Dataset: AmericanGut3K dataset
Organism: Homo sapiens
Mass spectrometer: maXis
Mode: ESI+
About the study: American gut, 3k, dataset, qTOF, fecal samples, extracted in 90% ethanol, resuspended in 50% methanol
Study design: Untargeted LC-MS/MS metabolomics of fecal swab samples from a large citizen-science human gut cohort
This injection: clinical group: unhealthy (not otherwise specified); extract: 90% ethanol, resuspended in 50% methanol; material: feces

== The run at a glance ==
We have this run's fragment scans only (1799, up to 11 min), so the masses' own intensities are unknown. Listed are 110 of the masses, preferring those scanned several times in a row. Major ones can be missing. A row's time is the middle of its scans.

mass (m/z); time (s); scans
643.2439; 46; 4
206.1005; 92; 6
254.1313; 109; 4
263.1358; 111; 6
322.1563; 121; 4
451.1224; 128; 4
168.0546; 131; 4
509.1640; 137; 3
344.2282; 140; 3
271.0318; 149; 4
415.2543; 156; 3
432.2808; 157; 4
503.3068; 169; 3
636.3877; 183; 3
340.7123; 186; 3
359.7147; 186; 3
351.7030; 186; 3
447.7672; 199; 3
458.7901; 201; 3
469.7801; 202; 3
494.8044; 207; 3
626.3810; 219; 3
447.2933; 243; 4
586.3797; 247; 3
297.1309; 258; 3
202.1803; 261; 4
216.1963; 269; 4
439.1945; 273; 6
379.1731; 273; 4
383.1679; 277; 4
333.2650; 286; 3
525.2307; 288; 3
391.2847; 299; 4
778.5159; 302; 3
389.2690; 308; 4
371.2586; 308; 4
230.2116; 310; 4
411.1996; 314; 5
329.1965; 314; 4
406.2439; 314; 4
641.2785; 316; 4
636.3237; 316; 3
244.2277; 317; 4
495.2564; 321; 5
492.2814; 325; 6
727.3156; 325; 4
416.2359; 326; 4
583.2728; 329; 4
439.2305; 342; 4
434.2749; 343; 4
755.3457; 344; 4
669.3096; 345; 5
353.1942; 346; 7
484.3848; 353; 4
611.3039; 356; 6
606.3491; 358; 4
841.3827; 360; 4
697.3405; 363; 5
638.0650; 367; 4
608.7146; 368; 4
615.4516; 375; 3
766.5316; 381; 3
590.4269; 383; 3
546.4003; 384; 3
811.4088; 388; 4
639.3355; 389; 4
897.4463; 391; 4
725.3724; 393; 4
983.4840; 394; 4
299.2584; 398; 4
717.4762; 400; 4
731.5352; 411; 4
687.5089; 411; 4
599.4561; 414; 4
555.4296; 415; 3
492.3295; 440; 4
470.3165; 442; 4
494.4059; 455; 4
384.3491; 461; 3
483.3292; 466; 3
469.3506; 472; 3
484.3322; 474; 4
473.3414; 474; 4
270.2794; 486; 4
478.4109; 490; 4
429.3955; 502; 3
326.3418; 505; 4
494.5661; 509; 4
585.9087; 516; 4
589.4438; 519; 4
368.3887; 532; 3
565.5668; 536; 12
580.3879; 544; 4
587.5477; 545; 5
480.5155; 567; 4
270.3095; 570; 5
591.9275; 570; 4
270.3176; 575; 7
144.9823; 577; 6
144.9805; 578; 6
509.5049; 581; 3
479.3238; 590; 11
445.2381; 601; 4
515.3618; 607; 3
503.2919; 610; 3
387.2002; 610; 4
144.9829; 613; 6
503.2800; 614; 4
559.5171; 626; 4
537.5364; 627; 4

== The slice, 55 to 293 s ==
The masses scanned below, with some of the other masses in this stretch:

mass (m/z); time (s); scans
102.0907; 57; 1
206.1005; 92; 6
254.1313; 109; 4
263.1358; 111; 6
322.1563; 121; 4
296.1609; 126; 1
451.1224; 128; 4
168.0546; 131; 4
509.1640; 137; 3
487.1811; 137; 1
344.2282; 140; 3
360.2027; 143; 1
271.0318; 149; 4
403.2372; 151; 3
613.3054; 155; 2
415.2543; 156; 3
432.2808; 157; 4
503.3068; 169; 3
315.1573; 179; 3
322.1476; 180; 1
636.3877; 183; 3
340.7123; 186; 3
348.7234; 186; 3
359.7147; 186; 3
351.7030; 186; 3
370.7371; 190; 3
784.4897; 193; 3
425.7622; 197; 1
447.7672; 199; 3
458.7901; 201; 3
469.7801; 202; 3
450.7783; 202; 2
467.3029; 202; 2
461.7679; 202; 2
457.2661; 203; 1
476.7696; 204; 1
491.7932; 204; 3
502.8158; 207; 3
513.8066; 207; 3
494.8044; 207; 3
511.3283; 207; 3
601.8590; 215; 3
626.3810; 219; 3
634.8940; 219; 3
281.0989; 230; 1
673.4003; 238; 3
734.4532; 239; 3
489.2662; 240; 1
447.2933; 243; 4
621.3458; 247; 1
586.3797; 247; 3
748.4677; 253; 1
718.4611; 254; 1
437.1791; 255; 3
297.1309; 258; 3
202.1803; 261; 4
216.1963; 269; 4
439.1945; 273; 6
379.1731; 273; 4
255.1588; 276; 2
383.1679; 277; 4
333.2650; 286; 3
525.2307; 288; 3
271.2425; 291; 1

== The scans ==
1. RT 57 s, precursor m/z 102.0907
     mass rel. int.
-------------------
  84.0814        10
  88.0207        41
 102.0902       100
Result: Composition C5H12NO+; not identified further. This scan alone may not settle the call.

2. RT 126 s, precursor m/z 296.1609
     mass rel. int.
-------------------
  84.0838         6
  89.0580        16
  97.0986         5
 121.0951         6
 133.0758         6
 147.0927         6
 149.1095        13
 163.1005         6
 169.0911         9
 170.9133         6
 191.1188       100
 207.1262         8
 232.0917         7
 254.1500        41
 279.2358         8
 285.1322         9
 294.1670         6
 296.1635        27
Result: Formula candidates: C14H22N3O4+ 0.09. Losses from the precursor: C2H2O to 254.1500.

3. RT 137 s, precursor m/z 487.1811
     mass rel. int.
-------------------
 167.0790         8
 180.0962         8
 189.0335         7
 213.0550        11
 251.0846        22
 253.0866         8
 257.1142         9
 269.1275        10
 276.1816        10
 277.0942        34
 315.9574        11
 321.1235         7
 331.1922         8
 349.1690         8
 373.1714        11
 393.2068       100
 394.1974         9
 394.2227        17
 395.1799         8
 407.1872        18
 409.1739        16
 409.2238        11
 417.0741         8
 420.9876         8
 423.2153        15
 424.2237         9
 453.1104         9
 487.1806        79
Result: Ion formula probably C22H31O12+. This ion alone may not settle the call.

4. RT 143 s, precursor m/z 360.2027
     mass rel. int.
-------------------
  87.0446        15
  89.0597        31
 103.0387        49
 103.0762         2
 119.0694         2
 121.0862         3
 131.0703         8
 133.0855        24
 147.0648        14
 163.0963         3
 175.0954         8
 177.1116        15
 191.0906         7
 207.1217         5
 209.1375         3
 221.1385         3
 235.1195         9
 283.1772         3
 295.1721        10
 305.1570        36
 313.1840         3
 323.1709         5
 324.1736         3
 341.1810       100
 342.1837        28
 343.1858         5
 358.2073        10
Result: Low-mass fragments fit 103.0387 C4H7O3+, 89.0597 C4H9O2+, 87.0446 C4H7O2+. Commonly read as 89.0597 (polyethylene glycol unit), though other structures fit.

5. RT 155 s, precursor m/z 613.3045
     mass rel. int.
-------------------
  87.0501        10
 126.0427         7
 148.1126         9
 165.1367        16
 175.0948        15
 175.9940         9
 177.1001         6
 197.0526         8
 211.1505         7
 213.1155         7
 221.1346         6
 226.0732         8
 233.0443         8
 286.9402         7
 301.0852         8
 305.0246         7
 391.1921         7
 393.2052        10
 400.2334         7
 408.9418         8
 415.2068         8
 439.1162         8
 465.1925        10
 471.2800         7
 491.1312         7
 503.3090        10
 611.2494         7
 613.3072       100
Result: Ion formula probably C25H50NaO15+. This ion alone may not settle the call.

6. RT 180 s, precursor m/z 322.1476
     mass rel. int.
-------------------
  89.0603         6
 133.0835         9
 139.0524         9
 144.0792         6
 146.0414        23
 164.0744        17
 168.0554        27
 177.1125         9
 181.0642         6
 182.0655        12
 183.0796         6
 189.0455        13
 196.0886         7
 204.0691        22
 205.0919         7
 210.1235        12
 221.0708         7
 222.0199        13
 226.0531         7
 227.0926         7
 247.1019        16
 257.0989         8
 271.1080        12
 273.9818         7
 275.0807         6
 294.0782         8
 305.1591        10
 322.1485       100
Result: Low-mass fragments fit 89.0603 C4H9O2+. Commonly read as 89.0603 (polyethylene glycol unit), though other structures fit.

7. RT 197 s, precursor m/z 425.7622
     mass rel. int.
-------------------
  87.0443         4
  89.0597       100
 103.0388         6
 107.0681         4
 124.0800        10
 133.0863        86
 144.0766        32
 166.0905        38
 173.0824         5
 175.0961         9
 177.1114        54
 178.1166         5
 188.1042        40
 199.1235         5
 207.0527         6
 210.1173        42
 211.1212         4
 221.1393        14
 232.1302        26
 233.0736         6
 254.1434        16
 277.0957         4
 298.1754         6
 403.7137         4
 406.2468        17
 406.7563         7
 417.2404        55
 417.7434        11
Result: Low-mass fragments fit 103.0388 C4H7O3+, 89.0597 C4H9O2+. Commonly read as 89.0597 (polyethylene glycol unit), though other structures fit.

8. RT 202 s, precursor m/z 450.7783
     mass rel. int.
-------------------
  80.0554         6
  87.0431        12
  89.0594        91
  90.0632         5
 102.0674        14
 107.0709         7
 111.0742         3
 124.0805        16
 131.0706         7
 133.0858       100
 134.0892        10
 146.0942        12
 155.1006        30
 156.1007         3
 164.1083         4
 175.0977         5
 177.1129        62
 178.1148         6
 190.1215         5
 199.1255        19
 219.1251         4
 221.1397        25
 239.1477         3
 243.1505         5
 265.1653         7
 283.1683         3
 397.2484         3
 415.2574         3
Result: Low-mass fragments fit 131.0706 C6H11O3+, 107.0709 C4H11O3+, 89.0594 C4H9O2+, 87.0431 C4H7O2+. Commonly read as 89.0594 (polyethylene glycol unit), though other structures fit.

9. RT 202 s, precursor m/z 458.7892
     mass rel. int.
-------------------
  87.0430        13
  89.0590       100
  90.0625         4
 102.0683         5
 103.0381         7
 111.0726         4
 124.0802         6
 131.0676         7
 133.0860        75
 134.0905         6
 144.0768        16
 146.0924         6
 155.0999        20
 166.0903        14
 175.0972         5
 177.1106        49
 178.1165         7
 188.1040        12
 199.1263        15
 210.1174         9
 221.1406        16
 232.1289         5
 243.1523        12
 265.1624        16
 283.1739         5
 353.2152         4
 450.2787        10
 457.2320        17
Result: Low-mass fragments fit 103.0381 C4H7O3+, 89.0590 C4H9O2+, 87.0430 C4H7O2+. Commonly read as 89.0590 (polyethylene glycol unit), though other structures fit.

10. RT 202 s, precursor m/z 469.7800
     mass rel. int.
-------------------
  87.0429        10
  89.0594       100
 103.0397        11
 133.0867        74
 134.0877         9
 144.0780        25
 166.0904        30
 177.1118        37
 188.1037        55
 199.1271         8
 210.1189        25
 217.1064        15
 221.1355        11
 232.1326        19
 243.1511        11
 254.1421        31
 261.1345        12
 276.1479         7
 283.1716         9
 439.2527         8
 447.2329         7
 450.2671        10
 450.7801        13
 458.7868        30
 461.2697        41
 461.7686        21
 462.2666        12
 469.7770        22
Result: Low-mass fragments fit 103.0397 C4H7O3+, 89.0594 C4H9O2+. Commonly read as 89.0594 (polyethylene glycol unit), though other structures fit.

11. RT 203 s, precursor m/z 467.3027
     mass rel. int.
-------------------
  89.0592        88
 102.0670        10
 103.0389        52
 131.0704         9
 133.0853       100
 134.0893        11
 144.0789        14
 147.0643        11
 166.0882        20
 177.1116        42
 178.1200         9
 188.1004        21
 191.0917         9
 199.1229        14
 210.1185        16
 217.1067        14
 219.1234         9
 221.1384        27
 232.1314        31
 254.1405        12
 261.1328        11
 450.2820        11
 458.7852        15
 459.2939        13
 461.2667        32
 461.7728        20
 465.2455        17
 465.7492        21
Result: Ion formula probably C26H43O7+. This scan alone may not settle the call. Confidence 0.68.
Peak formulas, by exact mass: 103.0389 = C4H7O3+; 131.0704 = C6H11O3+; 147.0643 = C6H11O4+; 191.0917 = C8H15O5+; 217.1067 = C10H17O5+; 219.1234 = C10H19O5+; 261.1328 = C12H21O6+

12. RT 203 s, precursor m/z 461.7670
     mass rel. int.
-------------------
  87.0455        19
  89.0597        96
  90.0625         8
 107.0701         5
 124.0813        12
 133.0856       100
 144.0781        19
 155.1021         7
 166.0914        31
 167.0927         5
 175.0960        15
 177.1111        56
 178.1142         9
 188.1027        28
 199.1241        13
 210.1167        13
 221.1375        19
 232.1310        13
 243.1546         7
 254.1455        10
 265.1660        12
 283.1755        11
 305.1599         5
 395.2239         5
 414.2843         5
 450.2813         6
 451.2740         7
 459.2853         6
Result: Low-mass fragments fit 107.0701 C4H11O3+, 89.0597 C4H9O2+. Commonly read as 89.0597 (polyethylene glycol unit), though other structures fit.

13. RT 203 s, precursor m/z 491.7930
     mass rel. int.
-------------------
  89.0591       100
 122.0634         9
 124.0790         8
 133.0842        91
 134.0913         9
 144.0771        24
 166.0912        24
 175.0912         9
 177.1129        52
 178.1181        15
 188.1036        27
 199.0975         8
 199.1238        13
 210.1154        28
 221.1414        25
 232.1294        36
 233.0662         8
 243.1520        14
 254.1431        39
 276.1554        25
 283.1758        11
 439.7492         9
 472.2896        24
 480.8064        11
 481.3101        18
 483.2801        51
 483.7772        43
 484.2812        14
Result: Low-mass fragments fit 89.0591 C4H9O2+. Commonly read as 89.0591 (polyethylene glycol unit), though other structures fit.

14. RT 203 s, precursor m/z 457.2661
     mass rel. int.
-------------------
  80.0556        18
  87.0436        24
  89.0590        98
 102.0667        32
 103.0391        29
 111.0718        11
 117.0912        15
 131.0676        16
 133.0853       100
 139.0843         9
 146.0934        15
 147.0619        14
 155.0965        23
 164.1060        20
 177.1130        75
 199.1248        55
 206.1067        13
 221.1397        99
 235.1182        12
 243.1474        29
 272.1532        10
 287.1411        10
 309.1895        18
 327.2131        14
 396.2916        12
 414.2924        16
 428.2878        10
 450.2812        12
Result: Ion formula probably C20H41O11+. This scan alone may not settle the call. Confidence 0.71.
Peak formulas, by exact mass: 87.0436 = C4H7O2+; 89.0590 = C4H9O2+; 103.0391 = C4H7O3+; 117.0912 = C6H13O2+; 177.1130 = C8H17O4+; 235.1182 = C10H19O6+; 309.1895 = C14H29O7+

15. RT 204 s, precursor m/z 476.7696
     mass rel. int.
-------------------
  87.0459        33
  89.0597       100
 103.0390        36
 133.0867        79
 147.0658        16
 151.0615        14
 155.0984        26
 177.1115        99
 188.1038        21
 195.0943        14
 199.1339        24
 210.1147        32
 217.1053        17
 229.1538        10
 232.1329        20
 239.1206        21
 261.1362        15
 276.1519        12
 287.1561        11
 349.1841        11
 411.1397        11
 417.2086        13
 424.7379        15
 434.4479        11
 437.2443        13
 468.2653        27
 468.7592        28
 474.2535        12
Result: Low-mass fragments fit 103.0390 C4H7O3+, 89.0597 C4H9O2+. Commonly read as 89.0597 (polyethylene glycol unit), though other structures fit.

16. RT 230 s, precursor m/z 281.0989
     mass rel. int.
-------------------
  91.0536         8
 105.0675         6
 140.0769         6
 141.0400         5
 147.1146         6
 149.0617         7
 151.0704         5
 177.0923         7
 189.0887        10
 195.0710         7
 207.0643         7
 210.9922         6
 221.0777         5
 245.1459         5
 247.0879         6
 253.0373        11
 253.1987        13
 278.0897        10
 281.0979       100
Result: Ion formula probably C12H18NaO6+. This scan alone may not settle the call.

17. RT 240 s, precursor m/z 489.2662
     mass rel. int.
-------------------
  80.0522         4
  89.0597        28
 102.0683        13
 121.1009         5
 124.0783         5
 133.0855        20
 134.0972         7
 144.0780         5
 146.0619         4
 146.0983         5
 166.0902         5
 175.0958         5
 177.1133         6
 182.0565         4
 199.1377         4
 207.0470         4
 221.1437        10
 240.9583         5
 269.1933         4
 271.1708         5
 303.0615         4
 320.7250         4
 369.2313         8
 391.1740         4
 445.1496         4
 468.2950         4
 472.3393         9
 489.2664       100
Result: Low-mass fragments fit 134.0972 C9H12N+, 121.1009 C9H13+, 89.0597 C4H9O2+. Commonly read as 89.0597 (polyethylene glycol unit), though other structures fit.

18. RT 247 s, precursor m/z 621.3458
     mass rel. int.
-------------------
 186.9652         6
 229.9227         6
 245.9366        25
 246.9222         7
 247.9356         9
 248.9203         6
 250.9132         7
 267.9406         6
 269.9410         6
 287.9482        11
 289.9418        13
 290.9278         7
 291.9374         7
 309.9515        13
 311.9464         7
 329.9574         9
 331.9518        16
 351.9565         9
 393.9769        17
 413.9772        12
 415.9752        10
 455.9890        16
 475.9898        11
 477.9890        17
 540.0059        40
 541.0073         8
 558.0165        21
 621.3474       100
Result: Ion formula probably C28H54NaO13+. This ion alone may not settle the call. Some main peaks are unassigned, so the spectrum may be mixed.

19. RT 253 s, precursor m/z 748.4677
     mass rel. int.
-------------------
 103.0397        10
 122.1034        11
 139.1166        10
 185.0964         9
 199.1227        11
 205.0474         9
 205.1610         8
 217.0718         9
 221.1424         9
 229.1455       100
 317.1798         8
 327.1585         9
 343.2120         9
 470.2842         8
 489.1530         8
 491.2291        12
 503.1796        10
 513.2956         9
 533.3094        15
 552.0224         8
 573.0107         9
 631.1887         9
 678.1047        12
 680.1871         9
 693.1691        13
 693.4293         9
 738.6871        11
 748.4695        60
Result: Composition C34H70NO16+; not identified further. This scan alone may not settle the call. Confidence 0.91.
Peak formulas, by exact mass: 103.0397 = C4H7O3+; 185.0964 = C13H13O+; 217.0718 = C9H13O6+; 229.1455 = C15H19NO+•; 327.1585 = C20H23O4+; 343.2120 = C18H31O6+; 748.4695 = C34H70NO16+ (precursor)

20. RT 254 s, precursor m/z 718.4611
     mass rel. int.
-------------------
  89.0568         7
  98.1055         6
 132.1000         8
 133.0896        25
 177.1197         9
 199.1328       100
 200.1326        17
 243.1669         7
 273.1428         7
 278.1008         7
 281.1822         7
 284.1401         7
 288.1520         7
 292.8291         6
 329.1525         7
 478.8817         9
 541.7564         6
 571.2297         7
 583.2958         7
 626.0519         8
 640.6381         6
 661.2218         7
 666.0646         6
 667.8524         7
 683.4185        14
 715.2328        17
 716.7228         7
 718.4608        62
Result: Ion formula probably C33H68NO15+. This scan alone may not settle the call. Confidence 0.80.
Peak formulas, by exact mass: 199.1328 = C11H19O3+; 278.1008 = C14H16NO5+; 329.1525 = C23H21O2+; 683.4185 = C33H63O14+; 718.4608 = C33H68NO15+ (precursor)

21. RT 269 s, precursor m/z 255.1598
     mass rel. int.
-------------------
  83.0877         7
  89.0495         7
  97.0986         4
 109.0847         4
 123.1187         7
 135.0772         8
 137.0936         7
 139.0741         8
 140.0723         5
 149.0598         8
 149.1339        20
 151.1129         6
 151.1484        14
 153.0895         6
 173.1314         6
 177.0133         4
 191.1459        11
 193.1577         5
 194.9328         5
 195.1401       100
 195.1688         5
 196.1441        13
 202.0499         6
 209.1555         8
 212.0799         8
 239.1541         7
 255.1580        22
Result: Composition C14H23O4+; not identified further. This scan alone may not settle the call. Some main peaks are unassigned, so the spectrum may be mixed.

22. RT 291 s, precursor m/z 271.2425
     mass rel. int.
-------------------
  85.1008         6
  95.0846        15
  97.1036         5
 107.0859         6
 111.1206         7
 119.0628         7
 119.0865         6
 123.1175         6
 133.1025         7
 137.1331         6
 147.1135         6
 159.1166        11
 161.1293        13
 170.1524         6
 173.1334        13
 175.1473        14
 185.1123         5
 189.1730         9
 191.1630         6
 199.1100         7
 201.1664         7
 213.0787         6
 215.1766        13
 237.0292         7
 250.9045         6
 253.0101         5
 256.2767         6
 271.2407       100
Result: Ion formula probably C20H31+.

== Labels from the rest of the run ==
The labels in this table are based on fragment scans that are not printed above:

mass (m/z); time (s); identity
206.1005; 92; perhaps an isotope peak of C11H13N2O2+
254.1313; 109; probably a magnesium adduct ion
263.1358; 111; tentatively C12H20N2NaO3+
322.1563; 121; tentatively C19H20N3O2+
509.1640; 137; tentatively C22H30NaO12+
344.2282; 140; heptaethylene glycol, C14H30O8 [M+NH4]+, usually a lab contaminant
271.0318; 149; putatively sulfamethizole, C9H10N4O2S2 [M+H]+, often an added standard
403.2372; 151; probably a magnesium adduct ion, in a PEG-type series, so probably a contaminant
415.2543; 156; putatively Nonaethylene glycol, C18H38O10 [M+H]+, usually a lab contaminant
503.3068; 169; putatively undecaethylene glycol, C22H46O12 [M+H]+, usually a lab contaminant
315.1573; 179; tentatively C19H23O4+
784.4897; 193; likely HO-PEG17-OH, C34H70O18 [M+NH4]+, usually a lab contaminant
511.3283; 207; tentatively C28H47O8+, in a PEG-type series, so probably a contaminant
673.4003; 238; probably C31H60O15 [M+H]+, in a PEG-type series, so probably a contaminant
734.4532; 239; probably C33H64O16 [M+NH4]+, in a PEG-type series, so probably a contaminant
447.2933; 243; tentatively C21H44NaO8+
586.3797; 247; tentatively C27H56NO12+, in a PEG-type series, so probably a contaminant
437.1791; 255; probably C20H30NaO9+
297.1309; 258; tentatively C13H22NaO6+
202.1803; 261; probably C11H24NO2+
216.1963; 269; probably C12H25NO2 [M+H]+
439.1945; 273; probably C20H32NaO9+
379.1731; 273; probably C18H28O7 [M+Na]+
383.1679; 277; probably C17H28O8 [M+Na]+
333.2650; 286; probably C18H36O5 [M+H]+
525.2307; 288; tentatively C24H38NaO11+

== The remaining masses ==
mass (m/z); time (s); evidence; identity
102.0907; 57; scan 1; probably C5H12NO+
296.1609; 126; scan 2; unassigned
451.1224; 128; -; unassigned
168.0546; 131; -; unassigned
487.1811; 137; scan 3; tentatively C22H31O12+
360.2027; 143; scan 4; unassigned
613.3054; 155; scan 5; tentatively C25H50NaO15+
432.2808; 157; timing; probably [M+NH4]+ of the molecule that gives 415.2543 (putatively Nonaethylene glycol), usually a lab contaminant
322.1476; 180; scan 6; unassigned
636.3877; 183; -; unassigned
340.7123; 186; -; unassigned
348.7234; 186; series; probably an ethoxylated polymer, in a series 44.026 Da apart in neutral mass
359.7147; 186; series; probably an ethoxylated polymer, in a series 44.026 Da apart in neutral mass
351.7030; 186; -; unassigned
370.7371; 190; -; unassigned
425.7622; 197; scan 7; unassigned
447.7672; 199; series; probably an ethoxylated polymer, in a series 44.026 Da apart in neutral mass
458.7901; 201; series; probably an ethoxylated polymer, in a series 44.026 Da apart in neutral mass
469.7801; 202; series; probably an ethoxylated polymer, in a series 44.026 Da apart in neutral mass
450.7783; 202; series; probably an ethoxylated polymer, in a series 44.026 Da apart in neutral mass
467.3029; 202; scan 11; tentatively C26H43O7+, in a PEG-type series, so probably a contaminant
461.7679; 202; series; probably an ethoxylated polymer, in a series 44.026 Da apart in neutral mass
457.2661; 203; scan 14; tentatively C20H41O11+, in a PEG-type series, so probably a contaminant
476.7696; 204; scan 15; unassigned
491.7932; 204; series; probably an ethoxylated polymer, in a series 44.026 Da apart in neutral mass
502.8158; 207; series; probably an ethoxylated polymer, in a series 44.026 Da apart in neutral mass
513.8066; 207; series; probably an ethoxylated polymer, in a series 44.026 Da apart in neutral mass
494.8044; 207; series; probably an ethoxylated polymer, in a series 44.026 Da apart in neutral mass
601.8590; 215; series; probably an ethoxylated polymer, in a series 44.026 Da apart in neutral mass
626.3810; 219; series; probably an ethoxylated polymer, in a series 44.026 Da apart in neutral mass
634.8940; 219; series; probably an ethoxylated polymer, in a series 44.026 Da apart in neutral mass
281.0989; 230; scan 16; tentatively C12H18NaO6+
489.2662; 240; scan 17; unassigned
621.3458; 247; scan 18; tentatively C28H54NaO13+ (the spectrum may be mixed)
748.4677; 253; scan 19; probably C34H70NO16+, in a PEG-type series, so probably a contaminant
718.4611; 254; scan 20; tentatively C33H68NO15+, in a PEG-type series, so probably a contaminant
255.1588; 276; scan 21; probably C14H23O4+ (the spectrum may be mixed)
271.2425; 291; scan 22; tentatively C20H31+

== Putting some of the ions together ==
- At 156 s, 2 masses probably come from one molecule, putatively Nonaethylene glycol (C18H38O10), usually a lab contaminant: 415.2543 [M+H]+ and 432.2808 [M+NH4]+.